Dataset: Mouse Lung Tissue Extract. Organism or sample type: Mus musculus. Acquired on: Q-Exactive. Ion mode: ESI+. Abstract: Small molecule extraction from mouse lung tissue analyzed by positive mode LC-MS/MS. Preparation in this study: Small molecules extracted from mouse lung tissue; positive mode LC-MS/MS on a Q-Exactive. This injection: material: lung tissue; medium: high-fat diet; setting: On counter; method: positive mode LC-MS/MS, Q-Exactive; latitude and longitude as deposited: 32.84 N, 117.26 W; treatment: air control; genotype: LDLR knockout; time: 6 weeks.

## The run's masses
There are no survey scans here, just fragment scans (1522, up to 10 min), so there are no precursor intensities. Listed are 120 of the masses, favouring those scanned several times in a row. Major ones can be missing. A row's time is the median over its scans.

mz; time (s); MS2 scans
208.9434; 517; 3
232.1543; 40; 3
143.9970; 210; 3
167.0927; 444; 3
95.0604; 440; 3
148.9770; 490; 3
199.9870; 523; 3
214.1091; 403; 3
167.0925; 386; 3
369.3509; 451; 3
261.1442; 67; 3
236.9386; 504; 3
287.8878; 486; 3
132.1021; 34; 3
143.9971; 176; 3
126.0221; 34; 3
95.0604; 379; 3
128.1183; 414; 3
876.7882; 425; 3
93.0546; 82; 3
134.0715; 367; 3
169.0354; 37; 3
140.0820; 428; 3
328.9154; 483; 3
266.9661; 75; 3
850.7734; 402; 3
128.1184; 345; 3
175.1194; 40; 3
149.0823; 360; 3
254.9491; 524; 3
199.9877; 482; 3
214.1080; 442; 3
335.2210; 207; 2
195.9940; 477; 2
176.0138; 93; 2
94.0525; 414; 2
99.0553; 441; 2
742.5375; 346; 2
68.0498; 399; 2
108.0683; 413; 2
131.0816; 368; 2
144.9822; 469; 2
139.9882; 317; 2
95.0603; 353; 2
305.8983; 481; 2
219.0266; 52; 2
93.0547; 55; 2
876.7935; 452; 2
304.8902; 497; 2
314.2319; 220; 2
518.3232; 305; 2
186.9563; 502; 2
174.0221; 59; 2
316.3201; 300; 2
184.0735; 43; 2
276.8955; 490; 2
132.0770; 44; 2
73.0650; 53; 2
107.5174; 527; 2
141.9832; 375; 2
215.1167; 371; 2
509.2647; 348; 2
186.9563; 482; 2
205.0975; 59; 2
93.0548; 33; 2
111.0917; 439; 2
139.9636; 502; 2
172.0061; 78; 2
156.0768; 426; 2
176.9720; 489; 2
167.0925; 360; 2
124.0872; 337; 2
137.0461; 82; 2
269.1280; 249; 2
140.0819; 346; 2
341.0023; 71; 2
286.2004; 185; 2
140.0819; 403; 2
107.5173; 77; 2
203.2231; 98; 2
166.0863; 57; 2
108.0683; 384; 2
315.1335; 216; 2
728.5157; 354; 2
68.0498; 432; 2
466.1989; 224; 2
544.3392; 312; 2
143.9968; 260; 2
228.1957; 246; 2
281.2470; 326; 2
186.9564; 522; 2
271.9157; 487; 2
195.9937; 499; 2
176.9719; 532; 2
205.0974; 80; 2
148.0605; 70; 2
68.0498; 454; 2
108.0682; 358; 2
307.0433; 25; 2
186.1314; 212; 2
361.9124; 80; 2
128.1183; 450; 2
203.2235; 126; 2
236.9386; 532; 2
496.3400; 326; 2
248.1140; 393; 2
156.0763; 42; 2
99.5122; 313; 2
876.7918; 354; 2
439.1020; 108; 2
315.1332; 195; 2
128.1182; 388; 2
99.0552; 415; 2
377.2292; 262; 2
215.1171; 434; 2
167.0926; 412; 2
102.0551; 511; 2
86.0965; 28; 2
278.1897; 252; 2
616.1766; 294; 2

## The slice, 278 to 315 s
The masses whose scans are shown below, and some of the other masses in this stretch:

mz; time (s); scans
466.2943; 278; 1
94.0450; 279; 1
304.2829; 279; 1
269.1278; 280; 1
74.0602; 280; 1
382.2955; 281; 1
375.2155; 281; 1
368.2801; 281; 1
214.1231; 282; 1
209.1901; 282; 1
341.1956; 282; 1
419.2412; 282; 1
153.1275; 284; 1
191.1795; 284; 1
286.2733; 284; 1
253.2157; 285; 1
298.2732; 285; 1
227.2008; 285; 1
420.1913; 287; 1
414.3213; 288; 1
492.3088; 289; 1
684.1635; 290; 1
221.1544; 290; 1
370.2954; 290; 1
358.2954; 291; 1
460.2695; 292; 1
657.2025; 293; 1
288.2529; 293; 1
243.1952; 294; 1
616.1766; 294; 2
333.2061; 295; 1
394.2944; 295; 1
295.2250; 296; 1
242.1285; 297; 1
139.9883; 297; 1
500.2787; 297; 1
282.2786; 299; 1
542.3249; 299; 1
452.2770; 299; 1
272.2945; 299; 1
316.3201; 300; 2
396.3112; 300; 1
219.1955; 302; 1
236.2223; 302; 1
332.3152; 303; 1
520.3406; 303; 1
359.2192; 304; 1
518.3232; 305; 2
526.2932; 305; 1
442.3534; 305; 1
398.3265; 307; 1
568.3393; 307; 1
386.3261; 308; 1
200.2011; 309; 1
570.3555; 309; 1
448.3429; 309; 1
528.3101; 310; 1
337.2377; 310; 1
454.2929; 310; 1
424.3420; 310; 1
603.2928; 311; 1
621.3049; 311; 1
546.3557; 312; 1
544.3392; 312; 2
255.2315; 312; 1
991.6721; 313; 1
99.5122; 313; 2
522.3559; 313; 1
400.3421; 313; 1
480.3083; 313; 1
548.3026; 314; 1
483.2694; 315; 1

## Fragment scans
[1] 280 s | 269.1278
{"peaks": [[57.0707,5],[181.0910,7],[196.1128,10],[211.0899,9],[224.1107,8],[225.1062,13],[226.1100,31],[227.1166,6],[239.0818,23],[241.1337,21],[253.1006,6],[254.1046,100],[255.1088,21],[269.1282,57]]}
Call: C16H17N2O2+; most likely C16H16N2O2 as [M+H]+. No structure assigned.
Peak assignments:
m/z 57.0707 C4H9+
m/z 196.1128 C14H14N+ loss of C2H3NO2
m/z 226.1100 C14H14N2O+•
m/z 227.1166 C14H15N2O+ loss of C2H2O
m/z 239.0818 C14H11N2O2+ loss of C2H6
m/z 241.1337 C15H17N2O+ loss of CO
m/z 254.1046 C15H14N2O2+•
m/z 269.1282 C16H17N2O2+ (precursor)
Ranked candidates for C16H16N2O2 [M+H]+:
0.17 C=C1C=C(C)c2cc3c(C)cc(O)nc3c(O)c2N1C
0.08 CC1=CC(C)N2C(=O)C3=C4C(C)=CC(C)N4C(=O)C3=C12
0.08 CC1=C(C)CC2=C(C1)C(=O)c1nc(C)c(C)nc1C2=O
0.03 CC1(C)C(=O)Nc2cc3c4c([nH]c3cc21)C(=O)CCC4 (in silico)
0.64 not listed

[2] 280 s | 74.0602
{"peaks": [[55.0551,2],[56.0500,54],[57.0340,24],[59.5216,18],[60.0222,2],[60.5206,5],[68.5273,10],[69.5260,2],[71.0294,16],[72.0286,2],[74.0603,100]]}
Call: C3H8NO+; most likely C3H7NO as [M+H]+. No structure assigned.
Peak assignments:
m/z 56.0500 C3H6N+ loss of H2O
m/z 57.0340 C3H5O+ loss of NH3
m/z 74.0603 C3H8NO+ (precursor)
Ranked candidates for C3H7NO [M+H]+:
0.25 Aminoacetone, CC(=O)CN
0.04 Propanamide, CCC(N)=O
0.03 3-Aminopropanal, NCCC=O
0.68 not listed

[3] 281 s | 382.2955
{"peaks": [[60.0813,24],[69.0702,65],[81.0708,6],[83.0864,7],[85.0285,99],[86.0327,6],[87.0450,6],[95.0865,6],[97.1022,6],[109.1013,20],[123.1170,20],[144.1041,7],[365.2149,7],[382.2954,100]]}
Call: Ion formula C22H40NO4+; adduct and structure open.
Peak assignments:
m/z 60.0813 C3H10N+
m/z 69.0702 C5H9+
m/z 81.0708 C6H9+
m/z 83.0864 C6H11+
m/z 85.0285 C4H5O2+
m/z 87.0450 C4H7O2+
m/z 95.0865 C7H11+
m/z 97.1022 C7H13+
m/z 109.1013 C8H13+
m/z 123.1170 C9H15+
m/z 382.2954 C22H40NO4+ (precursor)

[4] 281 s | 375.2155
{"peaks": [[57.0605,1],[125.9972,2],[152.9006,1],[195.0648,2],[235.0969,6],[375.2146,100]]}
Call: Tentative composition C20H32NaO5+. A better scan would help confirm this.
Peak assignments:
m/z 195.0648 C10H11O4+ loss of C10H21NaO
m/z 235.0969 C13H15O4+
m/z 375.2146 C20H32NaO5+ (precursor)

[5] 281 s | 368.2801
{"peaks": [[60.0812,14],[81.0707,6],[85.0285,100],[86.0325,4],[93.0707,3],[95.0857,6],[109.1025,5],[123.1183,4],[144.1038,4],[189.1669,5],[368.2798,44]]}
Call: Ion formula C21H38NO4+; adduct and structure open. Class: Fatty Acyls.
Peak assignments:
m/z 60.0812 C3H10N+
m/z 81.0707 C6H9+
m/z 85.0285 C4H5O2+
m/z 95.0857 C7H11+
m/z 368.2798 C21H38NO4+ (precursor)

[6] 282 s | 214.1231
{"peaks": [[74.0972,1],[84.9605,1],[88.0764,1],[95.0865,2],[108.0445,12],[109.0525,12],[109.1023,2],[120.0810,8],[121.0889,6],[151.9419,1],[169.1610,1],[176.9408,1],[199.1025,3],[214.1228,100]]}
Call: Ion formula C14H16NO+; adduct and structure open.
Peak assignments:
m/z 88.0764 C4H10NO+ loss of C10H6
m/z 95.0865 C7H11+ loss of C7H5NO
m/z 108.0445 C6H6NO+ loss of C8H10
m/z 109.0525 C6H7NO+•
m/z 109.1023 C8H13+ loss of C6H3NO
m/z 120.0810 C8H10N+ loss of C6H6O
m/z 121.0889 C8H11N+•
m/z 214.1228 C14H16NO+ (precursor)

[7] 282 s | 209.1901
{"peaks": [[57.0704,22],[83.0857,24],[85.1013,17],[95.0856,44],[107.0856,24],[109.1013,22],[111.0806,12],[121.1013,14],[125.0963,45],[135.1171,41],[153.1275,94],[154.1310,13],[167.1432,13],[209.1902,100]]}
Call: Ion formula C14H25O+; adduct and structure open.
Peak assignments:
m/z 57.0704 C4H9+ loss of C10H16O
m/z 83.0857 C6H11+ loss of C8H14O
m/z 85.1013 C6H13+ loss of C8H12O
m/z 95.0856 C7H11+ loss of C7H14O
m/z 107.0856 C8H11+ loss of C6H14O
m/z 109.1013 C8H13+ loss of C6H12O
m/z 111.0806 C7H11O+ loss of C7H14
m/z 121.1013 C9H13+ loss of C5H12O
m/z 125.0963 C8H13O+ loss of C6H12
m/z 135.1171 C10H15+ loss of C4H10O
m/z 153.1275 C10H17O+ loss of C4H8
m/z 167.1432 C11H19O+ loss of C3H6
m/z 209.1902 C14H25O+ (precursor)

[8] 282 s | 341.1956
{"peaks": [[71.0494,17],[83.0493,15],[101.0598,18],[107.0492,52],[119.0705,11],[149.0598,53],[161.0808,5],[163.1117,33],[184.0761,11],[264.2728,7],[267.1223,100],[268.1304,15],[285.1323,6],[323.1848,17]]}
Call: Ion formula C18H29O6+; adduct and structure open. Class: Benzene and substituted derivatives.
Peak assignments:
m/z 71.0494 C4H7O+
m/z 83.0493 C5H7O+
m/z 101.0598 C5H9O2+
m/z 107.0492 C7H7O+
m/z 119.0705 C5H11O3+
m/z 149.0598 C9H9O2+ loss of C9H20O4
m/z 161.0808 C7H13O4+ loss of C11H16O2
m/z 163.1117 C11H15O+ loss of C7H14O5
m/z 267.1223 C14H19O5+ loss of C4H10O
m/z 268.1304 C14H20O5+•
m/z 285.1323 C14H21O6+ loss of C4H8
m/z 323.1848 C18H27O5+ loss of H2O

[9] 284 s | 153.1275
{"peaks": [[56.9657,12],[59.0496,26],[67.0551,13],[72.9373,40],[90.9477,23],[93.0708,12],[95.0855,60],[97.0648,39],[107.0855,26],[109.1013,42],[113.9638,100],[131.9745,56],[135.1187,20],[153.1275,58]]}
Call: Ion formula C10H17O+; adduct and structure open.

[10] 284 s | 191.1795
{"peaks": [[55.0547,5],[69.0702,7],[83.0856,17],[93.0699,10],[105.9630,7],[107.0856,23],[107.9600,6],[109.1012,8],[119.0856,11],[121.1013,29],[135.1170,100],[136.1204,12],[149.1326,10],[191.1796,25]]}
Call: Ion formula C14H23+; adduct and structure open.
Peak assignments:
m/z 55.0547 C4H7+ loss of C10H16
m/z 69.0702 C5H9+ loss of C9H14
m/z 83.0856 C6H11+ loss of C8H12
m/z 93.0699 C7H9+ loss of C7H14
m/z 107.0856 C8H11+ loss of C6H12
m/z 109.1012 C8H13+ loss of C6H10
m/z 119.0856 C9H11+ loss of C5H12
m/z 121.1013 C9H13+ loss of C5H10
m/z 135.1170 C10H15+ loss of C4H8
m/z 149.1326 C11H17+ loss of C3H6
m/z 191.1796 C14H23+ (precursor)

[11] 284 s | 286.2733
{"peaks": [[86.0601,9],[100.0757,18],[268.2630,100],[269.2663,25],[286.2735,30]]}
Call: C17H36NO2+; most likely C17H35NO2 as [M+H]+. No structure assigned.
Peak assignments:
m/z 86.0601 C4H8NO+
m/z 100.0757 C5H10NO+ loss of C12H26O
m/z 268.2630 C17H34NO+ loss of H2O
m/z 286.2735 C17H36NO2+ (precursor)

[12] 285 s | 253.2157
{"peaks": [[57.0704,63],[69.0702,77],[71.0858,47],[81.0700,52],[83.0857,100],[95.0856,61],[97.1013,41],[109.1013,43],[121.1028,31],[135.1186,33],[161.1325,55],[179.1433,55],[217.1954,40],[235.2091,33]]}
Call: Ion formula C16H29O2+; adduct and structure open.
Peak assignments:
m/z 57.0704 C4H9+ loss of C12H20O2
m/z 69.0702 C5H9+ loss of C11H20O2
m/z 71.0858 C5H11+ loss of C11H18O2
m/z 81.0700 C6H9+ loss of C10H20O2
m/z 83.0857 C6H11+ loss of C10H18O2
m/z 95.0856 C7H11+ loss of C9H18O2
m/z 97.1013 C7H13+ loss of C9H16O2
m/z 109.1013 C8H13+ loss of C8H16O2
m/z 179.1433 C12H19O+ loss of C4H10O
m/z 217.1954 C16H25+ loss of 2 H2O

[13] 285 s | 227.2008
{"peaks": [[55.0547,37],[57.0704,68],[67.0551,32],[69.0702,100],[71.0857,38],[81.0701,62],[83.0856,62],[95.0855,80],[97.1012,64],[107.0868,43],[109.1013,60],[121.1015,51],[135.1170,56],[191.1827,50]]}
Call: Ion formula C14H27O2+; adduct and structure open.
Peak assignments:
m/z 55.0547 C4H7+ loss of C10H20O2
m/z 57.0704 C4H9+ loss of C10H18O2
m/z 67.0551 C5H7+ loss of C9H20O2
m/z 69.0702 C5H9+ loss of C9H18O2
m/z 71.0857 C5H11+ loss of C9H16O2
m/z 81.0701 C6H9+ loss of C8H18O2
m/z 83.0856 C6H11+ loss of C8H16O2
m/z 95.0855 C7H11+ loss of C7H16O2
m/z 97.1012 C7H13+ loss of C7H14O2
m/z 107.0868 C8H11+
m/z 109.1013 C8H13+ loss of C6H14O2
m/z 121.1015 C9H13+

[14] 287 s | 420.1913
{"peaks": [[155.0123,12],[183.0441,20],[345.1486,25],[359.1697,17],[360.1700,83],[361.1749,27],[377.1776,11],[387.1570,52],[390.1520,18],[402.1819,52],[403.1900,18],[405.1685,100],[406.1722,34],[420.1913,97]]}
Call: C24H26N3O4+; most likely C24H25N3O4 as [M+H]+. No structure assigned.
Peak assignments:
m/z 183.0441 C12H7O2+
m/z 345.1486 C23H21O3+ loss of CH5N3O
m/z 360.1700 C22H22N3O2+ loss of C2H4O2
m/z 387.1570 C23H21N3O3+•
m/z 402.1819 C24H24N3O3+ loss of H2O
m/z 403.1900 C24H25N3O3+•
m/z 405.1685 C23H23N3O4+•
m/z 420.1913 C24H26N3O4+ (precursor)

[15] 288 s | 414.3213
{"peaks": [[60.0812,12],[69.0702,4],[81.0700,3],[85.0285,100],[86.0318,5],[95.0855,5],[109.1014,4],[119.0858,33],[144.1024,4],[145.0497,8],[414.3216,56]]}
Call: Fragments are those of a acylcarnitine. Mass fits CAR 16:1;O, C23H43NO5, as [M+H]+.
Peak assignments:
m/z 60.0812 C3H10N+
m/z 85.0285 C4H5O2+
m/z 95.0855 C7H11+
m/z 119.0858 C9H11+
m/z 144.1024 C7H14NO2+
m/z 145.0497 C6H9O4+
m/z 414.3216 C23H44NO5+ (precursor)

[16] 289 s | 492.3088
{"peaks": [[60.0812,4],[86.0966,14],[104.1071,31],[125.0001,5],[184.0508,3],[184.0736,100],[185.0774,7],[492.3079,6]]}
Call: LPC 16:2, C24H46NO7P, [M+H]+; lysophosphatidylcholine by its class-specific fragments.
Peak assignments:
m/z 60.0812 C3H10N+
m/z 86.0966 C5H12N+
m/z 104.1071 C5H14NO+
m/z 125.0001 C2H6O4P+
m/z 184.0736 C5H15NO4P+
m/z 492.3079 C24H47NO7P+ (precursor)

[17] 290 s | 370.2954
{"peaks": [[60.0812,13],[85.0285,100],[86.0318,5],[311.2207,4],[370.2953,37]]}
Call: Fragments are those of a acylcarnitine. Mass fits CAR 14:1, C21H39NO4, as [M+H]+.
Peak assignments:
m/z 60.0812 C3H10N+
m/z 85.0285 C4H5O2+
m/z 311.2207 C18H31O4+ loss of C3H9N
m/z 370.2953 C21H40NO4+ (precursor)

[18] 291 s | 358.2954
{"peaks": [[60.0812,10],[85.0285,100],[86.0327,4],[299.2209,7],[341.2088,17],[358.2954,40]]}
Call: Fragments are those of a acylcarnitine. Mass fits CAR 13:0, C20H39NO4, as [M+H]+. The spectrum gives chain length, not branching or attachment site.
Peak assignments:
m/z 60.0812 C3H10N+
m/z 85.0285 C4H5O2+
m/z 299.2209 C17H31O4+ loss of C3H9N
m/z 358.2954 C20H40NO4+ (precursor)

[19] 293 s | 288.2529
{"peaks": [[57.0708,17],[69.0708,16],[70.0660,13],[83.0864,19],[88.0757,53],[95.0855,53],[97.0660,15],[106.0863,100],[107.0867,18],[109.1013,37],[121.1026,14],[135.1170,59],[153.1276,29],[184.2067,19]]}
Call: Ion formula C16H34NO3+; adduct and structure open.
Peak assignments:
m/z 57.0708 C4H9+
m/z 69.0708 C5H9+
m/z 70.0660 C4H8N+
m/z 83.0864 C6H11+
m/z 88.0757 C4H10NO+
m/z 95.0855 C7H11+
m/z 97.0660 C6H9O+
m/z 106.0863 C4H12NO2+ loss of C12H22O
m/z 109.1013 C8H13+
m/z 135.1170 C10H15+
m/z 153.1276 C10H17O+
m/z 184.2067 C12H26N+ loss of C4H8O3
Ranked candidates for C16H33NO3 [M+H]+:
0.12 Lauryl diethanolamide, CCCCCCCCCCCC(=O)N(CCO)CCO
0.03 N-(1,3-dihydroxy-2-methylpropan-2-yl)dodecanamide, CCCCCCCCCCCC(=O)NC(C)(CO)CO
0.85 not listed

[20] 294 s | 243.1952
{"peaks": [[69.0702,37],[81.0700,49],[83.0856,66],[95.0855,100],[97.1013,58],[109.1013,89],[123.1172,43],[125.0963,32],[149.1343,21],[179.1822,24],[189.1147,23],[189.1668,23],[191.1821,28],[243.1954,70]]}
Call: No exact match. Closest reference: FA 18:2;O ([M+H]+ 297.2424), shifted by -54.0470 (-C4H6). 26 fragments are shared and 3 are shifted. Formula C14H26O3, [M+H]+. The scaffold is a hypothesis.
Peak assignments:
m/z 69.0702 C5H9+ loss of C9H18O3
m/z 81.0700 C6H9+ loss of C8H18O3
m/z 83.0856 C6H11+ loss of C8H16O3
m/z 95.0855 C7H11+ loss of C7H16O3
m/z 97.1013 C7H13+ loss of C7H14O3
m/z 109.1013 C8H13+ loss of C6H14O3
m/z 123.1172 C9H15+ loss of C5H12O3
m/z 125.0963 C8H13O+ loss of C6H14O2
m/z 243.1954 C14H27O3+ (precursor)

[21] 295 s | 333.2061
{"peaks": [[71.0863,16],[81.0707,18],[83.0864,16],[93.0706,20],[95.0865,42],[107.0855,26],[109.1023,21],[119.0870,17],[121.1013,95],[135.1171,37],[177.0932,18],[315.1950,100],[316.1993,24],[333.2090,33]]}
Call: Ion formula C20H29O4+; adduct and structure open.
Peak assignments:
m/z 71.0863 C5H11+
m/z 81.0707 C6H9+
m/z 83.0864 C6H11+
m/z 93.0706 C7H9+
m/z 95.0865 C7H11+
m/z 107.0855 C8H11+
m/z 109.1023 C8H13+
m/z 121.1013 C9H13+
m/z 135.1171 C10H15+ loss of C10H14O4
m/z 315.1950 C20H27O3+ loss of H2O
m/z 333.2090 C20H29O4+ (precursor)

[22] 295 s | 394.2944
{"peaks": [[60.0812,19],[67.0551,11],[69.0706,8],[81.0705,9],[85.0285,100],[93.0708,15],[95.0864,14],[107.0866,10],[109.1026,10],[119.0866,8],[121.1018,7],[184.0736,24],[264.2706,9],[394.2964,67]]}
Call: Ion formula C23H40NO4+; adduct and structure open.
Peak assignments:
m/z 60.0812 C3H10N+
m/z 67.0551 C5H7+
m/z 69.0706 C5H9+
m/z 81.0705 C6H9+
m/z 85.0285 C4H5O2+
m/z 93.0708 C7H9+
m/z 95.0864 C7H11+
m/z 107.0866 C8H11+
m/z 119.0866 C9H11+
m/z 121.1018 C9H13+
m/z 264.2706 C18H34N+ loss of C5H6O4
m/z 394.2964 C23H40NO4+ (precursor)

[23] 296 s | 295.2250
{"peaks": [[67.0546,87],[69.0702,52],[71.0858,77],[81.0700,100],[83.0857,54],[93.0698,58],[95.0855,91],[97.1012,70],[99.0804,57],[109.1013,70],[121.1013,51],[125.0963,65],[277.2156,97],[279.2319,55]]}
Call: Ion formula C18H31O3+; adduct and structure open.
Peak assignments:
m/z 67.0546 C5H7+
m/z 69.0702 C5H9+
m/z 71.0858 C5H11+
m/z 81.0700 C6H9+
m/z 83.0857 C6H11+
m/z 93.0698 C7H9+
m/z 95.0855 C7H11+
m/z 97.1012 C7H13+ loss of C11H18O3
m/z 99.0804 C6H11O+ loss of C12H20O2
m/z 109.1013 C8H13+ loss of C10H18O3
m/z 121.1013 C9H13+ loss of C9H18O3
m/z 125.0963 C8H13O+ loss of C10H18O2
m/z 277.2156 C18H29O2+ loss of H2O

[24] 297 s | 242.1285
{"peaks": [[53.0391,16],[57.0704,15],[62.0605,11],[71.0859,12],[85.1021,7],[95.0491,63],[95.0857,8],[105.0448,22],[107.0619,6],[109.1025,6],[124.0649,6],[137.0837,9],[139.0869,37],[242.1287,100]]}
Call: C14H16N3O+; most likely C14H15N3O as [M+H]+. No structure assigned.
Peak assignments:
m/z 53.0391 C4H5+ loss of C10H11N3O
m/z 57.0704 C4H9+ loss of C10H7N3O
m/z 62.0605 C2H8NO+ loss of C12H8N2
m/z 71.0859 C5H11+ loss of C9H5N3O
m/z 95.0491 C6H7O+ loss of C8H9N3
m/z 95.0857 C7H11+ loss of C7H5N3O
m/z 105.0448 C6H5N2+ loss of C8H11NO
m/z 137.0837 C8H11NO+•
m/z 139.0869 C7H11N2O+ loss of C7H5N
m/z 242.1287 C14H16N3O+ (precursor)

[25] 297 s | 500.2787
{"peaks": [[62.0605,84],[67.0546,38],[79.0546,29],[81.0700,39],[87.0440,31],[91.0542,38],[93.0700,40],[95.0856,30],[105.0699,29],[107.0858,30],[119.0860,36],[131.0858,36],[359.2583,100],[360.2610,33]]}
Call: Ion formula C25H43NO7P+; adduct and structure open. Class: Glycerophospholipids.
Peak assignments:
m/z 62.0605 C2H8NO+
m/z 67.0546 C5H7+
m/z 79.0546 C6H7+
m/z 81.0700 C6H9+
m/z 87.0440 C4H7O2+
m/z 91.0542 C7H7+
m/z 93.0700 C7H9+
m/z 95.0856 C7H11+
m/z 105.0699 C8H9+
m/z 107.0858 C8H11+
m/z 119.0860 C9H11+
m/z 131.0858 C10H11+
m/z 359.2583 C23H35O3+ loss of C2H8NO4P

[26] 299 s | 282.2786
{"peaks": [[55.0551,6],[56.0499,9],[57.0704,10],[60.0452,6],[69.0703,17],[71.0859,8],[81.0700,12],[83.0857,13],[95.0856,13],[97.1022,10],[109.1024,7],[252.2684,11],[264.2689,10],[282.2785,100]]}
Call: Ion formula C18H36NO+; adduct and structure open.
Peak assignments:
m/z 55.0551 C4H7+
m/z 56.0499 C3H6N+
m/z 57.0704 C4H9+
m/z 60.0452 C2H6NO+
m/z 69.0703 C5H9+
m/z 71.0859 C5H11+
m/z 81.0700 C6H9+
m/z 83.0857 C6H11+ loss of C12H25NO
m/z 95.0856 C7H11+ loss of C11H25NO
m/z 97.1022 C7H13+ loss of C11H23NO
m/z 109.1024 C8H13+ loss of C10H23NO
m/z 252.2684 C17H34N+ loss of CH2O
m/z 264.2689 C18H34N+ loss of H2O
m/z 282.2785 C18H36NO+ (precursor)

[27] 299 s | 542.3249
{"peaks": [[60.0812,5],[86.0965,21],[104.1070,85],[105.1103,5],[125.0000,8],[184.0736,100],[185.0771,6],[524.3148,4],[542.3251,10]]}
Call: Level 3: LPC 20:5 | C28H48NO7P | [M+H]+.
Peak assignments:
m/z 60.0812 C3H10N+
m/z 86.0965 C5H12N+
m/z 104.1070 C5H14NO+
m/z 125.0000 C2H6O4P+
m/z 184.0736 C5H15NO4P+
m/z 524.3148 C28H47NO6P+ loss of H2O
m/z 542.3251 C28H49NO7P+ (precursor)

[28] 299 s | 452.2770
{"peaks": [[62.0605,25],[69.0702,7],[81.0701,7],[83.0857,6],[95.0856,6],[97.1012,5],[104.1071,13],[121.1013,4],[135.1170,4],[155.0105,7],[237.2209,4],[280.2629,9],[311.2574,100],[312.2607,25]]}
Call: lysophosphatidylethanolamine; LPE 16:1; C21H42NO7P; [M+H]+.
Peak assignments:
m/z 62.0605 C2H8NO+
m/z 69.0702 C5H9+
m/z 81.0701 C6H9+
m/z 83.0857 C6H11+
m/z 95.0856 C7H11+
m/z 97.1012 C7H13+
m/z 121.1013 C9H13+
m/z 155.0105 C3H8O5P+
m/z 280.2629 C18H34NO+ loss of C3H9O6P
m/z 311.2574 C19H35O3+ loss of C2H8NO4P

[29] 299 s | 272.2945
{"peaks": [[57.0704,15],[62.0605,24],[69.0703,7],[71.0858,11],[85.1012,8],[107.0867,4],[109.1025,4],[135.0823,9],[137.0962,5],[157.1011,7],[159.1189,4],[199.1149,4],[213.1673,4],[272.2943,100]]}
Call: C17H38NO+; most likely C17H37NO as [M+H]+. No structure assigned.
Peak assignments:
m/z 57.0704 C4H9+
m/z 62.0605 C2H8NO+
m/z 69.0703 C5H9+
m/z 71.0858 C5H11+
m/z 85.1012 C6H13+ loss of C11H25NO
m/z 272.2943 C17H38NO+ (precursor)
Ranked candidates for C17H37NO [M+H]+:
0.19 CCCCCCCCCCCCCC(C)NCCO (in silico)
0.81 not listed

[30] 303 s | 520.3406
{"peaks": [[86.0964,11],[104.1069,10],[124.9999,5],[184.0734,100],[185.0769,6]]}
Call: Fragments are those of a lysophosphatidylcholine. Mass fits LPC 18:2, C26H50NO7P, as [M+H]+.
Peak assignments:
m/z 86.0964 C5H12N+
m/z 104.1069 C5H14NO+
m/z 124.9999 C2H6O4P+
m/z 184.0734 C5H15NO4P+

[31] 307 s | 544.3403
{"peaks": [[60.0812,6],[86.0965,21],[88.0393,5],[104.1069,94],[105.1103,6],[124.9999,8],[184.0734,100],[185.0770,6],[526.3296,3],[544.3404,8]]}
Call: lysophosphatidylcholine; LPC 20:4; C28H50NO7P; [M+H]+.
Peak assignments:
m/z 60.0812 C3H10N+
m/z 86.0965 C5H12N+
m/z 88.0393 C3H6NO2+
m/z 104.1069 C5H14NO+
m/z 124.9999 C2H6O4P+
m/z 184.0734 C5H15NO4P+
m/z 544.3404 C28H51NO7P+ (precursor)

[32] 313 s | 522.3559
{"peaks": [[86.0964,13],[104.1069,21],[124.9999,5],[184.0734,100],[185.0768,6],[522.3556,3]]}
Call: lysophosphatidylcholine; LPC 18:1; C26H52NO7P; [M+H]+.
Peak assignments:
m/z 86.0964 C5H12N+
m/z 104.1069 C5H14NO+
m/z 124.9999 C2H6O4P+
m/z 184.0734 C5H15NO4P+
m/z 522.3556 C26H53NO7P+ (precursor)

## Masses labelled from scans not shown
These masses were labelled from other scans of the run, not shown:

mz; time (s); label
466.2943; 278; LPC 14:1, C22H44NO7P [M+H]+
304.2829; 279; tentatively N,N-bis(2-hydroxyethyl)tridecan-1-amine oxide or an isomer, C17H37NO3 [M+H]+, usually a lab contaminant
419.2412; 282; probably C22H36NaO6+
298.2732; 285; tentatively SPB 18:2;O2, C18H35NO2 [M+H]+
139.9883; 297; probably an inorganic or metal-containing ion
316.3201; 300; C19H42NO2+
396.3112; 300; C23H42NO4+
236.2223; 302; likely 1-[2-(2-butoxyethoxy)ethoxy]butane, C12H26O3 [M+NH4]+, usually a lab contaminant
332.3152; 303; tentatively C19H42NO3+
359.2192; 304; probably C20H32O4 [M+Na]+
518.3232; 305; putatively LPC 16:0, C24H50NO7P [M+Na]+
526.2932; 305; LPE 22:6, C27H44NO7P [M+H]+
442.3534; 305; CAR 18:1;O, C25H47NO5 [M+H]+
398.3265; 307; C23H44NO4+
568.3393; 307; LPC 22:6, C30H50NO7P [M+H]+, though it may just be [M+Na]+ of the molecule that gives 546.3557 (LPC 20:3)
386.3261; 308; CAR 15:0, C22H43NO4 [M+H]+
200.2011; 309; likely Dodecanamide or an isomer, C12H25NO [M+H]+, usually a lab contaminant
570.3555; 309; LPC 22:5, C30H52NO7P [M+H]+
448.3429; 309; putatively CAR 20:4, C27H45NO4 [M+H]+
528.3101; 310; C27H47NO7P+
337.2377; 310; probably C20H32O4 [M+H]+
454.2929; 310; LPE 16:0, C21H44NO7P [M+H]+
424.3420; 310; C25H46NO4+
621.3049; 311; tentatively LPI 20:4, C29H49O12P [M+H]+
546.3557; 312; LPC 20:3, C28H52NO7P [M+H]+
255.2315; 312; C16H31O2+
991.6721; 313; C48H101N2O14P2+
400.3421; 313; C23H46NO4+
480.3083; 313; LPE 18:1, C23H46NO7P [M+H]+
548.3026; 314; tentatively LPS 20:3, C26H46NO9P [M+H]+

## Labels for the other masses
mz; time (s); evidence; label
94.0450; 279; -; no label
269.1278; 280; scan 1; probably C16H16N2O2 [M+H]+
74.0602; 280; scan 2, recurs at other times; probably C3H7NO [M+H]+ (perhaps background, or a peak's tail)
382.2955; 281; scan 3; C22H40NO4+
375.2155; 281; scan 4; tentatively C20H32NaO5+
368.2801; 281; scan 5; C21H38NO4+
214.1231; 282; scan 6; C14H16NO+
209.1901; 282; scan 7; C14H25O+
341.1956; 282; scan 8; C18H29O6+
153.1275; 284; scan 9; probably C10H17O+
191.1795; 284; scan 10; C14H23+
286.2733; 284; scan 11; probably C17H35NO2 [M+H]+
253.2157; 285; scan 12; C16H29O2+
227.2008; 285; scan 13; C14H27O2+
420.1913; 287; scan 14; probably C24H25N3O4 [M+H]+
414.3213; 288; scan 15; CAR 16:1;O, C23H43NO5 [M+H]+
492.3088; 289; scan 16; LPC 16:2, C24H46NO7P [M+H]+
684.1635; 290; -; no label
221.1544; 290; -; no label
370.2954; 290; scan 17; CAR 14:1, C21H39NO4 [M+H]+
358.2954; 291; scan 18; CAR 13:0, C20H39NO4 [M+H]+
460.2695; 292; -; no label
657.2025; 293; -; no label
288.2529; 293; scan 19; C16H34NO3+
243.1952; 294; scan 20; probably C14H26O3 [M+H]+
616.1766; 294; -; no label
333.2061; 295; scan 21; C20H29O4+
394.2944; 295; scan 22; C23H40NO4+
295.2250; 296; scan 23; C18H31O3+
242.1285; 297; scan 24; probably C14H15N3O [M+H]+
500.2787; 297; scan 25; C25H43NO7P+
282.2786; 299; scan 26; C18H36NO+
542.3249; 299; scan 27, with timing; LPC 20:5, C28H48NO7P [M+H]+, though it may just be [M+Na]+ of the molecule that gives 520.3406 (LPC 18:2)
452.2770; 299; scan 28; LPE 16:1, C21H42NO7P [M+H]+
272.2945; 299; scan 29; probably C17H37NO [M+H]+
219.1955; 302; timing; probably [M+H]+ of the molecule that gives 236.2223 (likely 1-[2-(2-butoxyethoxy)ethoxy]butane), usually a lab contaminant
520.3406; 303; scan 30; LPC 18:2, C26H50NO7P [M+H]+
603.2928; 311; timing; probably [M+H-H2O]+ of the molecule that gives 621.3049 (tentatively LPI 20:4)
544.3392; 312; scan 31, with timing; LPC 20:4, C28H50NO7P [M+H]+, though it may just be [M+Na]+ of the molecule that gives 522.3559 (LPC 18:1)
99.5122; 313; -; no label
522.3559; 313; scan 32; LPC 18:1, C26H52NO7P [M+H]+
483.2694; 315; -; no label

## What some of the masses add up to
- At 302 s, 2 masses probably come from one molecule, likely 1-[2-(2-butoxyethoxy)ethoxy]butane (C12H26O3), usually a lab contaminant: 236.2223 [M+NH4]+ and 219.1955 [M+H]+.
- At 311 s, 2 masses probably come from one molecule, tentatively LPI 20:4 (C29H49O12P): 621.3049 [M+H]+ and 603.2928 [M+H-H2O]+.